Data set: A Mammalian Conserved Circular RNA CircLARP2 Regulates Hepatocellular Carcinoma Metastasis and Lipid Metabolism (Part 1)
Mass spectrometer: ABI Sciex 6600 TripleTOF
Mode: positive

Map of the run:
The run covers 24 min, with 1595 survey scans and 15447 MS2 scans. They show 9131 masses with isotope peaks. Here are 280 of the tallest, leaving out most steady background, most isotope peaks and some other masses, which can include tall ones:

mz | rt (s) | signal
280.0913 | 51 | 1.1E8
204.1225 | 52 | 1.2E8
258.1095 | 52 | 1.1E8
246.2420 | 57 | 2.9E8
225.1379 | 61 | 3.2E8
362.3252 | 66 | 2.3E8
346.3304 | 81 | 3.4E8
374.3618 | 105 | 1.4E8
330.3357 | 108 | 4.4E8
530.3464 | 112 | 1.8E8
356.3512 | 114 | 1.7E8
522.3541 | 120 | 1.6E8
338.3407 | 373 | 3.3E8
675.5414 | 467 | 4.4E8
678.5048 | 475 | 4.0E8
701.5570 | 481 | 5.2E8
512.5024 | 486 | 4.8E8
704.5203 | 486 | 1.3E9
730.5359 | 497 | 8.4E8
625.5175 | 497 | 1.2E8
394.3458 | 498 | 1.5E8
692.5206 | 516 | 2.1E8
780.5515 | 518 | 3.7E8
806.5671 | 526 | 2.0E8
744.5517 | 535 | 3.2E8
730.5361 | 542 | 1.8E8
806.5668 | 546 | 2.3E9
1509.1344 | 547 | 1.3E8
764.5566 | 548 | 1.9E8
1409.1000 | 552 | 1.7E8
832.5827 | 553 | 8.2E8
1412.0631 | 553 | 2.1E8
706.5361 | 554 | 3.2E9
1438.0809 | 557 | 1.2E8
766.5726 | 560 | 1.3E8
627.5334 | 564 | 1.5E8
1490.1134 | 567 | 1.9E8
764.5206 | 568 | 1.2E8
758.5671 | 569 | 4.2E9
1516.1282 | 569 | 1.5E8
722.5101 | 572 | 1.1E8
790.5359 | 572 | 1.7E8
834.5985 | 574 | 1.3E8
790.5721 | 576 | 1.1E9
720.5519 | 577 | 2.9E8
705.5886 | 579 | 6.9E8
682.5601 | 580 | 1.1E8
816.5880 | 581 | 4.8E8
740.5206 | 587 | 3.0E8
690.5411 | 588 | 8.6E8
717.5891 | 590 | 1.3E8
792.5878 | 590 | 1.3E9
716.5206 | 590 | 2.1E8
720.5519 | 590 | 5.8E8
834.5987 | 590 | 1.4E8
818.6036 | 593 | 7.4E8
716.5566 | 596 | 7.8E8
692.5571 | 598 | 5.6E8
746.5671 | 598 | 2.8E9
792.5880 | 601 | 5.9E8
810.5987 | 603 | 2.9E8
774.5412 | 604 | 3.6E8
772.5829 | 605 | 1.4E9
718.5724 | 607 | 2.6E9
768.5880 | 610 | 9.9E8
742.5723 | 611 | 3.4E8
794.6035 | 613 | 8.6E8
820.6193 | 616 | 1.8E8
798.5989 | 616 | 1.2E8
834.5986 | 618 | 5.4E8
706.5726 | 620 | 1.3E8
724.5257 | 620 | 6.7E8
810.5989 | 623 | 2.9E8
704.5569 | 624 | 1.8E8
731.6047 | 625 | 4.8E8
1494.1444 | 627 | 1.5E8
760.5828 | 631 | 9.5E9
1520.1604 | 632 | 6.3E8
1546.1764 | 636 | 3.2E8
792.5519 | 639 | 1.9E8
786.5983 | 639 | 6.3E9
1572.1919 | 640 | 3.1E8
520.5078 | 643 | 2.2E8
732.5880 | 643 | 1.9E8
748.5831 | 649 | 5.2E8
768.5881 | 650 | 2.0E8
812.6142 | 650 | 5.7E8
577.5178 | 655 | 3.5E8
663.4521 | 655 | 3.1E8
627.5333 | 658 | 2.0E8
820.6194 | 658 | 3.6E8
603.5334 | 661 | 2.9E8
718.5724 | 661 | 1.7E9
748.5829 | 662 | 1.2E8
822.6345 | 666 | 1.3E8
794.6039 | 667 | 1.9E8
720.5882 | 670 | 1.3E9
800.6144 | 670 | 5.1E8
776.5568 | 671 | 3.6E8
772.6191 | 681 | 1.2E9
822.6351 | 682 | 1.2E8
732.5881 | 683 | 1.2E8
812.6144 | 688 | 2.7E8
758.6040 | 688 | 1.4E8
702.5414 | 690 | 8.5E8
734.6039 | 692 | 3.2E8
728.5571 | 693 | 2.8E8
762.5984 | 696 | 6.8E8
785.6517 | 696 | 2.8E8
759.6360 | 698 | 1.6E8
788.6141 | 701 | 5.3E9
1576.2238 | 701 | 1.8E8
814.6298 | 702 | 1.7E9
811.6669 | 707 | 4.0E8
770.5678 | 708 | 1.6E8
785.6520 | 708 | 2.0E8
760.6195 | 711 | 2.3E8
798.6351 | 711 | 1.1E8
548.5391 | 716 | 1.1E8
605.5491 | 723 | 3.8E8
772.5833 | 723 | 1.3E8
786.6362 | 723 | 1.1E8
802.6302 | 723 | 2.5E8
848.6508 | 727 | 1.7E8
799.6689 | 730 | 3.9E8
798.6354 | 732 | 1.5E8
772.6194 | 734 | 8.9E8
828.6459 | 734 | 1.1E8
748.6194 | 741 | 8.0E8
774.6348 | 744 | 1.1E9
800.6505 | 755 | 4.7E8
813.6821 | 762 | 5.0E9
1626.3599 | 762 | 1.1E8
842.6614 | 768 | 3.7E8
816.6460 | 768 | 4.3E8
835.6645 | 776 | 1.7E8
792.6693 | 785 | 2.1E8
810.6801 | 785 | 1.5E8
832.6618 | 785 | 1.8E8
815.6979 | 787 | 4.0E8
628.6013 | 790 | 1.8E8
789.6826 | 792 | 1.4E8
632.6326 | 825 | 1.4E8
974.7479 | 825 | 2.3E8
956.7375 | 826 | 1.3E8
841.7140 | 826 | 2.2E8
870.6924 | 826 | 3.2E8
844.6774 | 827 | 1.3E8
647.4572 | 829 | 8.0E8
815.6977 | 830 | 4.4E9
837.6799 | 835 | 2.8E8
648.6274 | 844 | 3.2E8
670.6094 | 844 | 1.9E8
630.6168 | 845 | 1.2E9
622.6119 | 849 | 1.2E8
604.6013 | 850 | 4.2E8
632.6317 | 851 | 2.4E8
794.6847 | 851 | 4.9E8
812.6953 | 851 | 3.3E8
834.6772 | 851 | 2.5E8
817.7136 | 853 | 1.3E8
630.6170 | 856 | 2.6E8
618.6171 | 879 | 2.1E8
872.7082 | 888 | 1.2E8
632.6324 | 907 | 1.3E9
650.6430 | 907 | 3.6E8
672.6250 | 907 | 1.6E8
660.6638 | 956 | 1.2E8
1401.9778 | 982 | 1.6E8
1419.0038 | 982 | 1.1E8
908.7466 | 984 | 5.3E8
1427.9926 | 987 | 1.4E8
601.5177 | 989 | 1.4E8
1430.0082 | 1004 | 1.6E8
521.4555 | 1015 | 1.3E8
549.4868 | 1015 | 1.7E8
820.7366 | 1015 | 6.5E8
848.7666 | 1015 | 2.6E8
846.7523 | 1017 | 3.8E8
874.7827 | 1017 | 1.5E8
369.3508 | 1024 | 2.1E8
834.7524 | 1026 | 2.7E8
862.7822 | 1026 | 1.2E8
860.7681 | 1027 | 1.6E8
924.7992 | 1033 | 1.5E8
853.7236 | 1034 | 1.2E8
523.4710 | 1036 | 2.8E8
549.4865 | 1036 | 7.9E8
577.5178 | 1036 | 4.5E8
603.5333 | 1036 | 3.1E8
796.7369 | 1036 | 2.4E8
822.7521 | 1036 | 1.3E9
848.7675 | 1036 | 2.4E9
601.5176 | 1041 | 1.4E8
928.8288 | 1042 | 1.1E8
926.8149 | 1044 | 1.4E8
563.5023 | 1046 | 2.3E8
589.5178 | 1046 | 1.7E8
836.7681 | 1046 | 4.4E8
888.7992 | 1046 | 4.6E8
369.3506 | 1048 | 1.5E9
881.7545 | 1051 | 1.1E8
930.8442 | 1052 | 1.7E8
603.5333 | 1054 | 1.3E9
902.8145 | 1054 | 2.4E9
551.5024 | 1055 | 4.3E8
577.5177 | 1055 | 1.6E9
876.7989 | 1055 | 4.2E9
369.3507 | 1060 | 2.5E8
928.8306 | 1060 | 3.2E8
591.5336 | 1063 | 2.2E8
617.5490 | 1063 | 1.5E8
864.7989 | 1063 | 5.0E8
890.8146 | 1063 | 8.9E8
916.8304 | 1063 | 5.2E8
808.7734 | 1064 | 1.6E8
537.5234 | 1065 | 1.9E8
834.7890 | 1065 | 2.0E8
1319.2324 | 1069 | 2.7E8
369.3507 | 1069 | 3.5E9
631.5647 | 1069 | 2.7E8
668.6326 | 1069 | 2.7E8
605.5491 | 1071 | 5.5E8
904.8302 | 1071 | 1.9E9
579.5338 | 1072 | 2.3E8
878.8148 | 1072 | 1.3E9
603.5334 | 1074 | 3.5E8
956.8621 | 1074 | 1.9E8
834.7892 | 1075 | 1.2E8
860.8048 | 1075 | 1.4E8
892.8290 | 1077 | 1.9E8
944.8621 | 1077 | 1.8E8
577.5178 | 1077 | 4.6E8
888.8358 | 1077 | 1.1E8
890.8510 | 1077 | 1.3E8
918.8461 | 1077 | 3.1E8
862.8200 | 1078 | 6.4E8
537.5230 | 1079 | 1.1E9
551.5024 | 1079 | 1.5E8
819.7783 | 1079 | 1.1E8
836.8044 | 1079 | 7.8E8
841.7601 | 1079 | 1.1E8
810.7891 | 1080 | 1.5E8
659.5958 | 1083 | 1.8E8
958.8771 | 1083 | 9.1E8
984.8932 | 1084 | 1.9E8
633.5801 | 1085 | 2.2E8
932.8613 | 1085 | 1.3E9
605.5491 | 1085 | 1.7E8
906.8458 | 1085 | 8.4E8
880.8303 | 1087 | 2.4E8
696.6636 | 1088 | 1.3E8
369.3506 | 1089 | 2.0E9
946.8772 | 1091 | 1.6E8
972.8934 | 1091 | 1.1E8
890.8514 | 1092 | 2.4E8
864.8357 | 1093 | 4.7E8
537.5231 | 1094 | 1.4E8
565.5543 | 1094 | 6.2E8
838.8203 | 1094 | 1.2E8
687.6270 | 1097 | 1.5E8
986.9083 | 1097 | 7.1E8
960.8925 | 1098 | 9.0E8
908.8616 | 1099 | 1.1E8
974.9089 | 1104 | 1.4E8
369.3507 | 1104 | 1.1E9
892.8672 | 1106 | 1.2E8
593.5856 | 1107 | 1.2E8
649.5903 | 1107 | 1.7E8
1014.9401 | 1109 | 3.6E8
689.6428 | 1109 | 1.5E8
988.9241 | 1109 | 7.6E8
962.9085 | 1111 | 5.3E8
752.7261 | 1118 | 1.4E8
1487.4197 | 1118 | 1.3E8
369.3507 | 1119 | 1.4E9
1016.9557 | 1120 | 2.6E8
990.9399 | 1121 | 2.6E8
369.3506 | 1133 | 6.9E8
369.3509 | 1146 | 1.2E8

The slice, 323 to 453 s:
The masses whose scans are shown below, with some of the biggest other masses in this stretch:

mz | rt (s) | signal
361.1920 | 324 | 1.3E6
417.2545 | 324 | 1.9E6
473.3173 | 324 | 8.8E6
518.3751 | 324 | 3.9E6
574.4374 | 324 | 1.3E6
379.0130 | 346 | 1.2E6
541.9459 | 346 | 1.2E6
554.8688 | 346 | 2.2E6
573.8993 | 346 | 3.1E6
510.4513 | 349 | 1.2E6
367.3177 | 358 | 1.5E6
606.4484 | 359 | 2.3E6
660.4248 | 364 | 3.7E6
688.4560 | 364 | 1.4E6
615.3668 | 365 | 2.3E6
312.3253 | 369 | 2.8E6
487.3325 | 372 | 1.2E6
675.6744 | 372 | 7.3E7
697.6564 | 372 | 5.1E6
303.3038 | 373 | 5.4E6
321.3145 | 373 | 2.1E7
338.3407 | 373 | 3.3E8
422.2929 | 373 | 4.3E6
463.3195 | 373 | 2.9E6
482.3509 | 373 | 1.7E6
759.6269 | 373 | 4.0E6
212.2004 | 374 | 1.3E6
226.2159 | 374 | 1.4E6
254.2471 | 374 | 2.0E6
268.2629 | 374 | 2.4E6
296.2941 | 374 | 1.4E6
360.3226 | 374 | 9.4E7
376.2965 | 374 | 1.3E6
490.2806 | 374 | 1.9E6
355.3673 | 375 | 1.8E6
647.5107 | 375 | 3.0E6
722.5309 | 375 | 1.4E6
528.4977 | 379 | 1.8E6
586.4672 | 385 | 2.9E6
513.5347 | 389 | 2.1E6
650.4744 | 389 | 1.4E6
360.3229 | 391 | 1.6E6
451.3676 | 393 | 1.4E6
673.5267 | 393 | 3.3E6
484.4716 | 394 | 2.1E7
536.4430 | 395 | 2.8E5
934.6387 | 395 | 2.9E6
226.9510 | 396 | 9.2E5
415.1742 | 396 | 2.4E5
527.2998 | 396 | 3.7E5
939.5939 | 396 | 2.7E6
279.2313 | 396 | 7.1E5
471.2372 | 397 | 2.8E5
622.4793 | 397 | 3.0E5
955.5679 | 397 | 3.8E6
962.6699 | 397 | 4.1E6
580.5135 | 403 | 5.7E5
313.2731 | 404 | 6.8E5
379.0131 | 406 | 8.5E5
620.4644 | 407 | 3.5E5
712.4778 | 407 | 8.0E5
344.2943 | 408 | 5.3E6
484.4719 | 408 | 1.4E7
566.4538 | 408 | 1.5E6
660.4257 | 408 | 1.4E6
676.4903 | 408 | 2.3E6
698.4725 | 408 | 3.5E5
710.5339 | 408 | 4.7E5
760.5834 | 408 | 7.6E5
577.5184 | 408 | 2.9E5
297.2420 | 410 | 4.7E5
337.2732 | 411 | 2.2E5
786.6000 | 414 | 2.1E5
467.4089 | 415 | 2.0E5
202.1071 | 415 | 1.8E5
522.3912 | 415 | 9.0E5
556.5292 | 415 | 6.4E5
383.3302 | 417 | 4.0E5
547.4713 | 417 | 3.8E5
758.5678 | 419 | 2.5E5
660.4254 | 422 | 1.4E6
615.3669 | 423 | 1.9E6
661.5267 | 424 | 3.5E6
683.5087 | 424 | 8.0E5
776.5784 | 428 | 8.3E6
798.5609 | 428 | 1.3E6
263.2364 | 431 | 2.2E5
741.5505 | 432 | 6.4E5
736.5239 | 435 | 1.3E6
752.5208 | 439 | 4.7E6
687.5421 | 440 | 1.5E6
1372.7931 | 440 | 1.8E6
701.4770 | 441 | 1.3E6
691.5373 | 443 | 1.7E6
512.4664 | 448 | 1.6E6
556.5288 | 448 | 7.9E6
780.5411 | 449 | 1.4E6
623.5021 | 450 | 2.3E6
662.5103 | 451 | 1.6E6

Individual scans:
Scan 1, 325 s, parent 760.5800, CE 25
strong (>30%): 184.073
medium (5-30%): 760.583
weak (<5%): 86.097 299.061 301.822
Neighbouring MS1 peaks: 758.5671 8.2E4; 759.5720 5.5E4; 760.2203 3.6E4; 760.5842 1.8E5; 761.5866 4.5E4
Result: C42H83NO8P+; most likely C42H82NO8P as [M+H]+. No structure assigned. Class: Glycerophospholipids.
Assigned peaks:
760.583 = C42H83NO8P+ precursor
184.073 = C5H15NO4P+

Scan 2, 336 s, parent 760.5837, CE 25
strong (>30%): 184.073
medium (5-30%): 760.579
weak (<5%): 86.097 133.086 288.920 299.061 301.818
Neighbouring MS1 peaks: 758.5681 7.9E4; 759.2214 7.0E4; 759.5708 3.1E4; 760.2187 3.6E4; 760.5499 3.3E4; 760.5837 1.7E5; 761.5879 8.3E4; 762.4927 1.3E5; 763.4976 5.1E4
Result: PC 34:1, C42H82NO8P, [M+H]+; phosphatidylcholine by its class-specific fragments.
Assigned peaks:
760.579 = C42H83NO8P+ precursor
184.073 = C5H15NO4P+

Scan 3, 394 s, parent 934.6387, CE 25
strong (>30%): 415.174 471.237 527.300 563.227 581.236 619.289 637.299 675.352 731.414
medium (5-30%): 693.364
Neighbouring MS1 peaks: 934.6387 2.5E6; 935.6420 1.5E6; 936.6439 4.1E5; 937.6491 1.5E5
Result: Tentatively CC(C)(C)c1cc(CCC(=O)OCC(CO)(COC(=O)CCc2cc(C(C)(C)C)c(O)c(C(C)(C)C)c2)COC(=O)CCc2cc(C(C)(C)C)c(O)c(C(C)(C)C)c2)cc(C(C)(C)C)c1O (C56H84O10, [M+NH4]+).
Ranked candidates for C56H84O10 [M+NH4]+:
CC(C)(C)c1cc(CCC(=O)OCC(CO)(COC(=O)CCc2cc(C(C)(C)C)c(O)c(C(C)(C)C)c2)COC(=O)CCc2cc(C(C)(C)C)c(O)c(C(C)(C)C)c2)cc(C(C)(C)C)c1O (70%)
something else (30%)
Assigned peaks:
693.364 = C40H53O10+
527.300 = C31H43O7+
471.237 = C27H35O7+
415.174 = C23H27O7+

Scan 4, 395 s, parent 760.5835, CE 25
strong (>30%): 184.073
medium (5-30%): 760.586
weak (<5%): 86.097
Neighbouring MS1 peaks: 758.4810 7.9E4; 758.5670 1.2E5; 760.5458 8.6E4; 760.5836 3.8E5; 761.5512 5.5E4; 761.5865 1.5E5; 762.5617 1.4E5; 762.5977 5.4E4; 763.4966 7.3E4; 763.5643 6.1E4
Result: C42H83NO8P+; most likely C42H82NO8P as [M+H]+. No structure assigned. Class: Glycerophospholipids.
Assigned peaks:
760.586 = C42H83NO8P+ precursor
184.073 = C5H15NO4P+

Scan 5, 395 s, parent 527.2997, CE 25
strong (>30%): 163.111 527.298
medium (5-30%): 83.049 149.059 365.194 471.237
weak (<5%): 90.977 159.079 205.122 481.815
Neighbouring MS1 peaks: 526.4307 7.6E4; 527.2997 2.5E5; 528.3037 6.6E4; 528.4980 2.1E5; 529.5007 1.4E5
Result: Appears at about the same time as scan 3, whose fragments include this mass, so it may be a piece broken off in the ion source. Without that clue: C31H43O7+; most likely C31H42O7 as [M+H]+. No structure assigned.
Ranked candidates:
CC(C)(C)c1cc(CCC(=O)OCC2(COC(=O)CCc3ccc(O)c(C(C)(C)C)c3)COC2)ccc1O as [M+H]+ (in silico) (17%)
CC(C)(C)c1cc(CCC(=O)OCC(CO)(CO)COC(=O)CCc2ccc(O)c(C(C)(C)C)c2)ccc1O as [M+H-H2O]+ (10%)
something else (73%)
Assigned peaks:
527.298 = C31H43O7+ precursor
471.237 = C27H35O7+ (loss of C4H8)
205.122 = C13H17O2+
163.111 = C11H15O+
149.059 = C9H9O2+
83.049 = C5H7O+

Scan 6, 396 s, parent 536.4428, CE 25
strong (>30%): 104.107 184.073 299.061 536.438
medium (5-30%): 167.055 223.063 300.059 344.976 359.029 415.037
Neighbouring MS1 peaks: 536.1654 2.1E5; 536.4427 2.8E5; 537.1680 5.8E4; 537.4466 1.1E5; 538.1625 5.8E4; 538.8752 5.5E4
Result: C29H63NO5P+; most likely C29H62NO5P as [M+H]+. No structure assigned. Class: Glycerophospholipids.
Ranked candidates for C29H62NO5P [M+H]+:
CCCCCCCCCCCCCCCCCCCCCCC(O)COP(=O)([O-])OCC[N+](C)(C)C (in silico) (6%)
CCCCCCCCCCCCCCCCCCCCC(COP(=O)([O-])OCC[N+](C)(C)C)OCC (in silico) (4%)
something else (90%)
Assigned peaks:
536.438 = C29H63NO5P+ precursor
184.073 = C5H15NO4P+
104.107 = C5H14NO+

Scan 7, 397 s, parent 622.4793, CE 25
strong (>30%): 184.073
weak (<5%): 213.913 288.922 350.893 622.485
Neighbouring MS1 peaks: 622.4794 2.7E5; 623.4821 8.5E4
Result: Lipid PC O-25:0 (C33H68NO7P, [M+H]+); chains and positions are not fixed.
Assigned peaks:
622.485 = C33H69NO7P+ precursor
184.073 = C5H15NO4P+

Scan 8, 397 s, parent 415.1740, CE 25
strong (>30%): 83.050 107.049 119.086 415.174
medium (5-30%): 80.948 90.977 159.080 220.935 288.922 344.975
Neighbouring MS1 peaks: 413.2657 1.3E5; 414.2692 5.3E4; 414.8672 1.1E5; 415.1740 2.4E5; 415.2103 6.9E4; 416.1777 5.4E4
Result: Elutes with scan 3, whose fragments include this mass, so it may be a piece formed before the scan. Without that clue: Low-mass fragments fit 159.080 C11H11O+, 119.086 C9H11+, 107.049 C7H7O+, 83.050 C5H7O+.

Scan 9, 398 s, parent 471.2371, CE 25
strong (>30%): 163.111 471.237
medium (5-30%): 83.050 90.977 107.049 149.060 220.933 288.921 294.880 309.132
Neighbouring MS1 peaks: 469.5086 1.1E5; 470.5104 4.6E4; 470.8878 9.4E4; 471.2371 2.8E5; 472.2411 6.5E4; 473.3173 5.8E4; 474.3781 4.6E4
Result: Elutes with scan 3, whose fragments include this mass, so it may be a piece formed before the scan. Going by this scan only: C27H35O7+; most likely C27H34O7 as [M+H]+. No structure assigned. A better scan would help confirm this.
Ranked candidates for C27H34O7 [M+H]+:
CC(C)(C)c1cc(CCC(=O)OCC2(COC(=O)CCc3ccc(O)cc3)COC2)ccc1O (in silico) (16%)
something else (84%)
Assigned peaks:
471.237 = C27H35O7+ precursor
163.111 = C11H15O+
149.060 = C9H9O2+
107.049 = C7H7O+
83.050 = C5H7O+

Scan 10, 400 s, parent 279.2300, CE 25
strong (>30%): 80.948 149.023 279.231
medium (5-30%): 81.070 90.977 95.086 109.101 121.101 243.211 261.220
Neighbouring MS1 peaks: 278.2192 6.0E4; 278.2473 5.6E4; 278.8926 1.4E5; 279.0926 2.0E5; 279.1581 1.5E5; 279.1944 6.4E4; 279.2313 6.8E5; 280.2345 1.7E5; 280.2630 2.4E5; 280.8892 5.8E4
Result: The ion is C18H31O2+.

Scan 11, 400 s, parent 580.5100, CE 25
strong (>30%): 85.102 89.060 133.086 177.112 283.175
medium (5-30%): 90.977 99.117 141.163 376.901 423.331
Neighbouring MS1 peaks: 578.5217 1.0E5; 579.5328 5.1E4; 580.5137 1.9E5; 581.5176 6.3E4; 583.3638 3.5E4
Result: Low-mass fragments fit 141.163 C10H21+, 133.086 C6H13O3+, 99.117 C7H15+, 89.060 C4H9O2+, 85.102 C6H13+. Often a marker: 133.086 (polyethylene glycol unit), 89.060 (polyethylene glycol unit); isomers are possible.

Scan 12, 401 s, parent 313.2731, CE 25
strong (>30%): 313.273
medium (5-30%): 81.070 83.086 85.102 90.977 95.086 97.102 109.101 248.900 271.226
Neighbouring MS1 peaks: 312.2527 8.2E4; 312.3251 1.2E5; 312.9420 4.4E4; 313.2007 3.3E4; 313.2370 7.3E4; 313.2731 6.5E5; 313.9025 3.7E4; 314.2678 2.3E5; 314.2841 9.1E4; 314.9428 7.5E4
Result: Likely the lipid MG 16:0 (C19H38O4, [M+H-H2O]+).
Assigned peaks:
313.273 = C19H37O3+ precursor
109.101 = C8H13+
97.102 = C7H13+
95.086 = C7H11+
85.102 = C6H13+
83.086 = C6H11+
81.070 = C6H9+

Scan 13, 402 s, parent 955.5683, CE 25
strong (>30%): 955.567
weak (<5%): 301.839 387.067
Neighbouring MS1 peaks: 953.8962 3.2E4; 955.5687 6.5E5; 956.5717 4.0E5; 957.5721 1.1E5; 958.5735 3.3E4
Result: Elutes with scan 3, and together they fit one molecule, C56H84O10, as [M+NH4]+ there and [M+K]+ here. So this ion is probably C56H84KO10+.

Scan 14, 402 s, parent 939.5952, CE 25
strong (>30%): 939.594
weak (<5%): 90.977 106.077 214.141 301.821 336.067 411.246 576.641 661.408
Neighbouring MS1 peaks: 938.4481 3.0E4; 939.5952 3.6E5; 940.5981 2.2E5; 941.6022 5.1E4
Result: Comes out with scan 3, and together they fit one molecule, C56H84O10, as [M+NH4]+ there and [M+Na]+ here. That would make the ion C56H84NaO10+.

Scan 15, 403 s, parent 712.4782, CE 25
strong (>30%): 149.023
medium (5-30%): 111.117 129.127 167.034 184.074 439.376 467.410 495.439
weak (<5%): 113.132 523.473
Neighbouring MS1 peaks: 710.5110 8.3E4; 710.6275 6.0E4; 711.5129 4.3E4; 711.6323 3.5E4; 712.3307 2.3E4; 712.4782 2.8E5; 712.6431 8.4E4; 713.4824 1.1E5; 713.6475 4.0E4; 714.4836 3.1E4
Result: Low-mass fragments fit 129.127 C8H17O+, 111.117 C8H15+.

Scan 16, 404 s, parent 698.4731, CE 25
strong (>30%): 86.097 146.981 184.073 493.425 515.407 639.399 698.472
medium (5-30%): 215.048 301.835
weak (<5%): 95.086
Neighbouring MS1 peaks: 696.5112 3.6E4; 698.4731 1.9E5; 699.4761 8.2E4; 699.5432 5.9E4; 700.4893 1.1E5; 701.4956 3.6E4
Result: Likely the lipid PC 28:1 (C36H70NO8P, [M+Na]+).
Assigned peaks:
698.472 = C36H70NNaO8P+ precursor
639.399 = C33H61NaO8P+ (loss of C3H9N)
515.407 = C31H56NaO4+
493.425 = C31H57O4+
146.981 = C2H5NaO4P+
95.086 = C7H11+
86.097 = C5H12N+

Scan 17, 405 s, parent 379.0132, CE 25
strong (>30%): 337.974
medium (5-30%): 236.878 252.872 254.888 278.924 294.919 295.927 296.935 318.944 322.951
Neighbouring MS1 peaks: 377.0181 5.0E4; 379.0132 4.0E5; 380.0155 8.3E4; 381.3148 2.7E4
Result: Likely inorganic or metal-containing ion.

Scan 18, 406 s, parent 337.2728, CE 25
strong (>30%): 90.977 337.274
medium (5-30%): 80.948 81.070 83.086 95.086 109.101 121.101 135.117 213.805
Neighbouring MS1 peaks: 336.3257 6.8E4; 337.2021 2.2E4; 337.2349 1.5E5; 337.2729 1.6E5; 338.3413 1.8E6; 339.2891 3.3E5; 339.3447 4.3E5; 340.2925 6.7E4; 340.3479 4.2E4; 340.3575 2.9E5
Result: The ion is C21H37O3+. Possibly formed in the source. The spectrum may be mixed.
Assigned peaks:
337.274 = C21H37O3+ precursor
135.117 = C10H15+
121.101 = C9H13+
109.101 = C8H13+
95.086 = C7H11+
83.086 = C6H11+
81.070 = C6H9+

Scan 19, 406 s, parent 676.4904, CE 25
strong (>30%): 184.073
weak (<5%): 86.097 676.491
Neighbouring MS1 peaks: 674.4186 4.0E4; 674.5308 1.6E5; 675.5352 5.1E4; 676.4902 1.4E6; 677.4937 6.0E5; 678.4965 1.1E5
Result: Appears at about the same time as scan 16, and the two masses fit one molecule, C36H70NO8P, as [M+Na]+ there and [M+H]+ here. Lipid PC 28:1 (C36H70NO8P, [M+H]+); chains and positions are not fixed.
Assigned peaks:
676.491 = C36H71NO8P+ precursor
184.073 = C5H15NO4P+

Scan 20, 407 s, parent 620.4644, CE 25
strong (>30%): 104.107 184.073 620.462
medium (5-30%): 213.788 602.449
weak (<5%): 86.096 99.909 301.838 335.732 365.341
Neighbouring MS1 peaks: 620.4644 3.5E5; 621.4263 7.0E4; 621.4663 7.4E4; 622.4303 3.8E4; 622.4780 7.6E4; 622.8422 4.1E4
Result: Ranked ion formulas (unconfirmed): C33H67NO7P+ 0.54. Top candidate: [M+H]+ of C33H66NO7P. Under C33H67NO7P+: fragments: 365.341 C24H45O2+, 184.073 C5H15NO4P+, 104.107 C5H14NO+, 86.096 C5H12N+.

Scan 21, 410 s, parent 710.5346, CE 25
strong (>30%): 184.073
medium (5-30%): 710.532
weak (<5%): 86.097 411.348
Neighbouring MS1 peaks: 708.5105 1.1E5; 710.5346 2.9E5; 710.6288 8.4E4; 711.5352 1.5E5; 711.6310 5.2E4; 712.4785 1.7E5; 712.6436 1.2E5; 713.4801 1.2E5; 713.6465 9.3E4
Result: Ranked ion formulas (unconfirmed): C44H72NO6+ 0.74.

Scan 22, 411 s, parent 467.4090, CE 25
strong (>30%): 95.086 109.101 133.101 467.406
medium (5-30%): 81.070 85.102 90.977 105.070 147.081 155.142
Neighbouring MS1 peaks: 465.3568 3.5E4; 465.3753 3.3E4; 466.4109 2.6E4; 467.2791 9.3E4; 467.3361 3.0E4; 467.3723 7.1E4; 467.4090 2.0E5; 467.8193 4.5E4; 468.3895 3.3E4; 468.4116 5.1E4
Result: Ranked ion formulas (unconfirmed): C29H55O4+ 0.89. Under C29H55O4+: peaks explained: 155.142 C10H19O+, 147.081 C10H11O+, 133.101 C10H13+, 109.101 C8H13+, 105.070 C8H9+, 95.086 C7H11+, 85.102 C6H13+, 81.070 C6H9+. The spectrum may be mixed.

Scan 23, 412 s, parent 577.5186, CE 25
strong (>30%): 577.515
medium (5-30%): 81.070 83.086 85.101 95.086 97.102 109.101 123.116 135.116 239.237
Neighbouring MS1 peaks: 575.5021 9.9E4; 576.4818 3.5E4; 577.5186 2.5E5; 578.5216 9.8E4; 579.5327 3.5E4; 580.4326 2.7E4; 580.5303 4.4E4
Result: Low-mass fragments fit 123.116 C9H15+, 109.101 C8H13+, 97.102 C7H13+, 95.086 C7H11+, 85.101 C6H13+, 83.086 C6H11+, 81.070 C6H9+.

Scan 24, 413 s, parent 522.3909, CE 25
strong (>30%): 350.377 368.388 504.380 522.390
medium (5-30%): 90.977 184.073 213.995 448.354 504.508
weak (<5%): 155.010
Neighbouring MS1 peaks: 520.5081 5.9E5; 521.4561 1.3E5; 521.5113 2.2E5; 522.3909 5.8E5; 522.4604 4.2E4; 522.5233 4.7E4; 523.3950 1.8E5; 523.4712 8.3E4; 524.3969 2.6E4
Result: A weak lead: LPE O-22:1, C27H56NO6P, [M+H]+.
Assigned peaks:
522.390 = C27H57NO6P+ precursor
368.388 = C24H50NO+
350.377 = C24H48N+
184.073 = C5H15NO4P+
155.010 = C3H8O5P+

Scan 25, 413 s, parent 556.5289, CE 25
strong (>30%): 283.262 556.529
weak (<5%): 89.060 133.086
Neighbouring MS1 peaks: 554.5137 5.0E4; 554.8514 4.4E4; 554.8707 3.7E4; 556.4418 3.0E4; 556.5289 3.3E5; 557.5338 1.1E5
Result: Best ion formula, uncertain: C34H70NO4+. This spectrum alone may not be enough to confirm it.
Assigned peaks:
556.529 = C34H70NO4+ precursor
283.262 = C18H35O2+

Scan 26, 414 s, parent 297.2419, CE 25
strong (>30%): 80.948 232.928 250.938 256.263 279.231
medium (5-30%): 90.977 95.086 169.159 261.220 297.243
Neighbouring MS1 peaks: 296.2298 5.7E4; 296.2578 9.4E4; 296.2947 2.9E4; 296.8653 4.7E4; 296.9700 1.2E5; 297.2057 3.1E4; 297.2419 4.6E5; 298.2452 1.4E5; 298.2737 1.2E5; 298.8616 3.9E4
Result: The ion is C18H33O3+.

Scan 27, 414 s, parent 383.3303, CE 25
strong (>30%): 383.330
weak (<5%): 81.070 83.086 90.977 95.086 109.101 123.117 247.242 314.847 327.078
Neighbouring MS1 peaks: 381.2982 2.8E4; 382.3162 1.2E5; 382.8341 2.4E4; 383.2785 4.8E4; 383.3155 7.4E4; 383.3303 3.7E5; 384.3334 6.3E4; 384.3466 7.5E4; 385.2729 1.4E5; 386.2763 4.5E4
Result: The ion is C27H43O+. A better scan would help confirm this.
Ranked candidates:
3,5-cholestadien-7-one, CC(C)CCCC(C)C1CCC2C3C(=O)C=C4C=CCCC4(C)C3CCC12C as [M+H]+ (25%)
Cholest-4,6-Dien-3-One, CC(C)CCCC(C)C1CCC2C3C=CC4=CC(=O)CCC4(C)C3CCC12C as [M+H]+ (20%)
CC(C)CCCC(C)C1CCC2C3C(C=O)=C4C=CCCC4(C)C3CCC12C as [M+H]+ (4%)
7-Oxocholesterol, CC(C)CCCC(C)C1CCC2C3C(=O)C=C4CC(O)CCC4(C)C3CCC12C as [M+H-H2O]+ (3%)
something else (48%)
Assigned peaks:
383.330 = C27H43O+ precursor
247.242 = C18H31+
123.117 = C9H15+
109.101 = C8H13+
95.086 = C7H11+
83.086 = C6H11+
81.070 = C6H9+

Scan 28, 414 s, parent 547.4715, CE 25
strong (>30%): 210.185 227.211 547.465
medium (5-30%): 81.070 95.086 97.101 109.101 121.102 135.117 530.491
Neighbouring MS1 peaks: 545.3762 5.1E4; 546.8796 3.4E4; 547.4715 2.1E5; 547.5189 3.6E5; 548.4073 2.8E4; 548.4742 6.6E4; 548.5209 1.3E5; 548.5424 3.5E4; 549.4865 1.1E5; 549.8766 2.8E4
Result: The ion is C35H63O4+. A better scan would help confirm this. Some main peaks are unassigned, so the spectrum may be mixed. The spectrum may be mixed.

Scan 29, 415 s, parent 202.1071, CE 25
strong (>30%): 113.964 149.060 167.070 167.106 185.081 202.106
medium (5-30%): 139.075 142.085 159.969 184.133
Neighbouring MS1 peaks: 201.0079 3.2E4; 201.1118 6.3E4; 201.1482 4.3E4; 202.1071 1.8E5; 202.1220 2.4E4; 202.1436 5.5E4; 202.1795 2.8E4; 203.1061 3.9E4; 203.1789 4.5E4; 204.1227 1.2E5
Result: The ion is C9H16NO4+.

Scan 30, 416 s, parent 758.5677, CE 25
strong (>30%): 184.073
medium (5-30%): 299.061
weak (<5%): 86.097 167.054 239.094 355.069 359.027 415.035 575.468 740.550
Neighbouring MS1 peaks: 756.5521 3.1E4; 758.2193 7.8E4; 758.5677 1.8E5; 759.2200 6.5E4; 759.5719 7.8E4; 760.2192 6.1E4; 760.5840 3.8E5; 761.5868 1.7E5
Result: phosphatidylcholine; PC 34:2; C42H80NO8P; [M+H]+.
Assigned peaks:
184.073 = C5H15NO4P+
86.097 = C5H12N+

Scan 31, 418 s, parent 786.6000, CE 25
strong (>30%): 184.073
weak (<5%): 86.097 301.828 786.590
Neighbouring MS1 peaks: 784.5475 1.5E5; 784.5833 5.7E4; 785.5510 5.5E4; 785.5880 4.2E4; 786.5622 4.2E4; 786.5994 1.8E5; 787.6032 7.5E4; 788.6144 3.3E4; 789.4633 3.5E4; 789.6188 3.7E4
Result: Lipid: PC 36:2 (C44H84NO8P, [M+H]+).
Assigned peaks:
184.073 = C5H15NO4P+

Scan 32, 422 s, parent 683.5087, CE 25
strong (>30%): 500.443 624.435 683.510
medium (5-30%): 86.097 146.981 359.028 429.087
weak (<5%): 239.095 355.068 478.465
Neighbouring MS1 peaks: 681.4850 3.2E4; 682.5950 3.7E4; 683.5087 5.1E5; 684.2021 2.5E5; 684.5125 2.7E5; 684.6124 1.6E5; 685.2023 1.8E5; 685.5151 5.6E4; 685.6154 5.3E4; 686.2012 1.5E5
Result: C36H73N2NaO6P+; most likely C36H73N2O6P as [M+Na]+. No structure assigned. Class: Sphingolipids.
Assigned peaks:
683.510 = C36H73N2NaO6P+ precursor
624.435 = C33H64NNaO6P+ (loss of C3H9N)
500.443 = C31H59NNaO2+
146.981 = C2H5NaO4P+
86.097 = C5H12N+

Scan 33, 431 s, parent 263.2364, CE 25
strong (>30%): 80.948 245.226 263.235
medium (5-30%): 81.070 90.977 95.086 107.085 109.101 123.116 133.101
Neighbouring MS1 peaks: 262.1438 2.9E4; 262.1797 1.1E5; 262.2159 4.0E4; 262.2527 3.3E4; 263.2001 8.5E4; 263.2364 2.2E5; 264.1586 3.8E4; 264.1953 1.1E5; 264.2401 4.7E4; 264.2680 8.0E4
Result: Mass differences fit H2O to 245.226. Low-mass fragments fit 133.101 C10H13+, 123.116 C9H15+, 109.101 C8H13+, 107.085 C8H11+, 95.086 C7H11+, 81.070 C6H9+.

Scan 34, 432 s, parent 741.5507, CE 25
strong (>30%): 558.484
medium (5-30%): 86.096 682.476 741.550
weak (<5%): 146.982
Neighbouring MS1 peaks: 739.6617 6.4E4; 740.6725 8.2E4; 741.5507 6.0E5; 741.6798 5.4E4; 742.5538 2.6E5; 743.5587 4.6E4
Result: The ion is C39H79N2NaO7P+.

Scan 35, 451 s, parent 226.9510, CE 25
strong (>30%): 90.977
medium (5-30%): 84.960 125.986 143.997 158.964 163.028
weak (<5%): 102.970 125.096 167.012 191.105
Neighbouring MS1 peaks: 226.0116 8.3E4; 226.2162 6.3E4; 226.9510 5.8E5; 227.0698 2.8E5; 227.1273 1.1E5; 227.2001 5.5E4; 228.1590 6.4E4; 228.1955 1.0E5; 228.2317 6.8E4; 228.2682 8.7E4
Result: Likely salt cluster ion.

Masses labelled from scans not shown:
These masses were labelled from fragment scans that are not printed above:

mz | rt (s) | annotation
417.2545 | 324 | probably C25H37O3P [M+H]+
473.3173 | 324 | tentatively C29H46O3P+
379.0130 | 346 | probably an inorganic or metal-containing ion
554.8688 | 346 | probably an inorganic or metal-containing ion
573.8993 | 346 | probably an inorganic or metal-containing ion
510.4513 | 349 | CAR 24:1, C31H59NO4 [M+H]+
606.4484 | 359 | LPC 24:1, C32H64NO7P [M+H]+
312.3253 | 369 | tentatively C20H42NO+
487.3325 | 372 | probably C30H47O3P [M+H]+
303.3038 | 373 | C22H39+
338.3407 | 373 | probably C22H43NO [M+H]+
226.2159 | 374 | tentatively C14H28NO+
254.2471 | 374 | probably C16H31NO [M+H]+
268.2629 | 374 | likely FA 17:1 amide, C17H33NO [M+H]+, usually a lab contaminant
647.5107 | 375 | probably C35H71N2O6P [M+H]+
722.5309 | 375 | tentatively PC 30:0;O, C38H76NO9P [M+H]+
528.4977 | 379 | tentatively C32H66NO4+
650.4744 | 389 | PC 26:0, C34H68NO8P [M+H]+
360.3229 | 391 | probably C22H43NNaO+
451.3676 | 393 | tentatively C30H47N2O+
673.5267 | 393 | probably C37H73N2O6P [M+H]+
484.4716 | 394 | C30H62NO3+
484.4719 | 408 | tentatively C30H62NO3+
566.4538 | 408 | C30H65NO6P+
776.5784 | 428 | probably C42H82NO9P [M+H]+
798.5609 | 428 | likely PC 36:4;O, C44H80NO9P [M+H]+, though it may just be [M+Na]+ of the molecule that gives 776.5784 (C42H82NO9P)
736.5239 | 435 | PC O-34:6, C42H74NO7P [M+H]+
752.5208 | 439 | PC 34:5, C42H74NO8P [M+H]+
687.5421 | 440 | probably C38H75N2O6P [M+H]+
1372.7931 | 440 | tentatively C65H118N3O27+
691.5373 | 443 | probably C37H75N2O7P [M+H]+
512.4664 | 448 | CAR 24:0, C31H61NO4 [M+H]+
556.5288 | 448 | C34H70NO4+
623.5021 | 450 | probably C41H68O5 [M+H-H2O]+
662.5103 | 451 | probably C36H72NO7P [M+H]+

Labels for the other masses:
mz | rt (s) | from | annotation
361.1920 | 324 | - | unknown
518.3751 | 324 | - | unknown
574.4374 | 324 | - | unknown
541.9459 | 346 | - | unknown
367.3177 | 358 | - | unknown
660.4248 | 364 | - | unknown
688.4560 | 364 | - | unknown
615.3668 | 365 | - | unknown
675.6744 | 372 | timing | probably [2M+H]+ of the molecule that gives 338.3407 (C22H43NO)
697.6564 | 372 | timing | probably [2M+Na]+ of the molecule that gives 338.3407 (C22H43NO)
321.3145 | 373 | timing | probably [M+H-NH3]+ of the molecule that gives 338.3407 (C22H43NO)
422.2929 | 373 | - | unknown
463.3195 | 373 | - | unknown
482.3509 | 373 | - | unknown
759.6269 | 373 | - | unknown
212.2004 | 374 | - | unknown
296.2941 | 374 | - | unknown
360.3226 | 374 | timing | probably [M+Na]+ of the molecule that gives 338.3407 (C22H43NO)
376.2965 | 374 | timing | probably [M+K]+ of the molecule that gives 338.3407 (C22H43NO)
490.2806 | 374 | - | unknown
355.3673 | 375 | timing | probably [M+NH4]+ of the molecule that gives 338.3407 (C22H43NO)
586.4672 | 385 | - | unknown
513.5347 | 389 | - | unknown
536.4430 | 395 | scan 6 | probably C29H62NO5P [M+H]+
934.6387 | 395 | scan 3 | tentatively CC(C)(C)c1cc(CCC(=O)OCC(CO)(COC(=O)CCc2cc(C(C)(C)C)c(O)c(C(C)(C)C)c2)COC(=O)CCc2cc(C(C)(C)C)c(O)c(C(C)(C)C)c2)cc(C(C)(C)C)c1O, C56H84O10 [M+NH4]+, usually a lab contaminant
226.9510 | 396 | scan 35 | probably a salt cluster ion
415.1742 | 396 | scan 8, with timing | probably an in-source fragment of the molecule that gives 934.6387 (C56H84O10), usually a lab contaminant
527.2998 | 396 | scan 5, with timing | C31H43O7+, probably an in-source fragment of the molecule that gives 934.6387 (C56H84O10), usually a lab contaminant
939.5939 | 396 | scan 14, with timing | probably [M+Na]+ of the molecule that gives 934.6387 (C56H84O10), usually a lab contaminant
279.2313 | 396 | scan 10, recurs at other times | probably C18H31O2+ (perhaps background, or a peak's tail)
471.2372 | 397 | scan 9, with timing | C27H35O7+, probably an in-source fragment of the molecule that gives 934.6387 (C56H84O10), usually a lab contaminant
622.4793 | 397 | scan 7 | PC O-25:0, C33H68NO7P [M+H]+
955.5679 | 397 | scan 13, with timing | probably [M+K]+ of the molecule that gives 934.6387 (C56H84O10), usually a lab contaminant
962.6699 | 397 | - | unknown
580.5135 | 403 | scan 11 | unknown
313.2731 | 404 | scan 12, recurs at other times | likely MG 16:0, C19H38O4 [M+H-H2O]+ (perhaps background, or a peak's tail)
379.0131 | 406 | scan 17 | probably an inorganic or metal-containing ion
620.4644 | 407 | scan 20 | unknown
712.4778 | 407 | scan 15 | unknown
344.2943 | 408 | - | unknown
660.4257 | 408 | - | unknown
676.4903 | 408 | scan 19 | PC 28:1, C36H70NO8P [M+H]+
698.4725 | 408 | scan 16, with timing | probably [M+Na]+ of the molecule that gives 676.4903 (PC 28:1)
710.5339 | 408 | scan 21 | unknown
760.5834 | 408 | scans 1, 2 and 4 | PC 34:1, C42H82NO8P [M+H]+
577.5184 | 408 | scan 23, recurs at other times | unknown (perhaps background, or a peak's tail)
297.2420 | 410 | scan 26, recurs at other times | probably C18H33O3+ (perhaps background, or a peak's tail)
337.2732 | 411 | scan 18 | C21H37O3+ (the spectrum may be mixed)
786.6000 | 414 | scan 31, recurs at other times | PC 36:2, C44H84NO8P [M+H]+ (perhaps background, or a peak's tail)
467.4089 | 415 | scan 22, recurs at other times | unknown (perhaps background, or a peak's tail)
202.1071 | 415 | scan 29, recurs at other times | probably C9H16NO4+ (perhaps background, or a peak's tail)
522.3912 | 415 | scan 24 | tentatively LPE O-22:1, C27H56NO6P [M+H]+
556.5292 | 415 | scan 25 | tentatively C34H70NO4+
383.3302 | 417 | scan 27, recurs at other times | probably C27H43O+ (perhaps background, or a peak's tail)
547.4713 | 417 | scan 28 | probably C35H63O4+ (the spectrum may be mixed)
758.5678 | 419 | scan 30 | PC 34:2, C42H80NO8P [M+H]+
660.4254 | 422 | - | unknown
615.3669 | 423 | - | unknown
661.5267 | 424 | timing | probably [M+H]+ of the molecule that gives 683.5087 (C36H73N2O6P)
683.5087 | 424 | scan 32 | probably C36H73N2O6P [M+Na]+
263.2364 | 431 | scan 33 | unknown
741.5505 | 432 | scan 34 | probably C39H79N2NaO7P+
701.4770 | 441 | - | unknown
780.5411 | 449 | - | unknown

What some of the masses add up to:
- At 373 s, 7 masses probably come from one molecule, C22H43NO: 338.3407 [M+H]+, 360.3226 [M+Na]+, 355.3673 [M+NH4]+, 376.2965 [M+K]+, 675.6744 [2M+H]+, 697.6564 [2M+Na]+ and 321.3145 [M+H-NH3]+.
- At 395 s, 6 masses probably come from one molecule, tentatively CC(C)(C)c1cc(CCC(=O)OCC(CO)(COC(=O)CCc2cc(C(C)(C)C)c(O)c(C(C)(C)C)c2)COC(=O)CCc2cc(C(C)(C)C)c(O)c(C(C)(C)C)c2)cc(C(C)(C)C)c1O (C56H84O10), usually a lab contaminant: 934.6387 [M+NH4]+, 939.5939 [M+Na]+, 955.5679 [M+K]+, 415.1742 fragment, 471.2372 fragment and 527.2998 fragment.
- At 408 s, 2 masses probably come from one molecule, PC 28:1 (C36H70NO8P): 676.4903 [M+H]+ and 698.4725 [M+Na]+.
- At 424 s, 2 masses probably come from one molecule, C36H73N2O6P: 683.5087 [M+Na]+ and 661.5267 [M+H]+.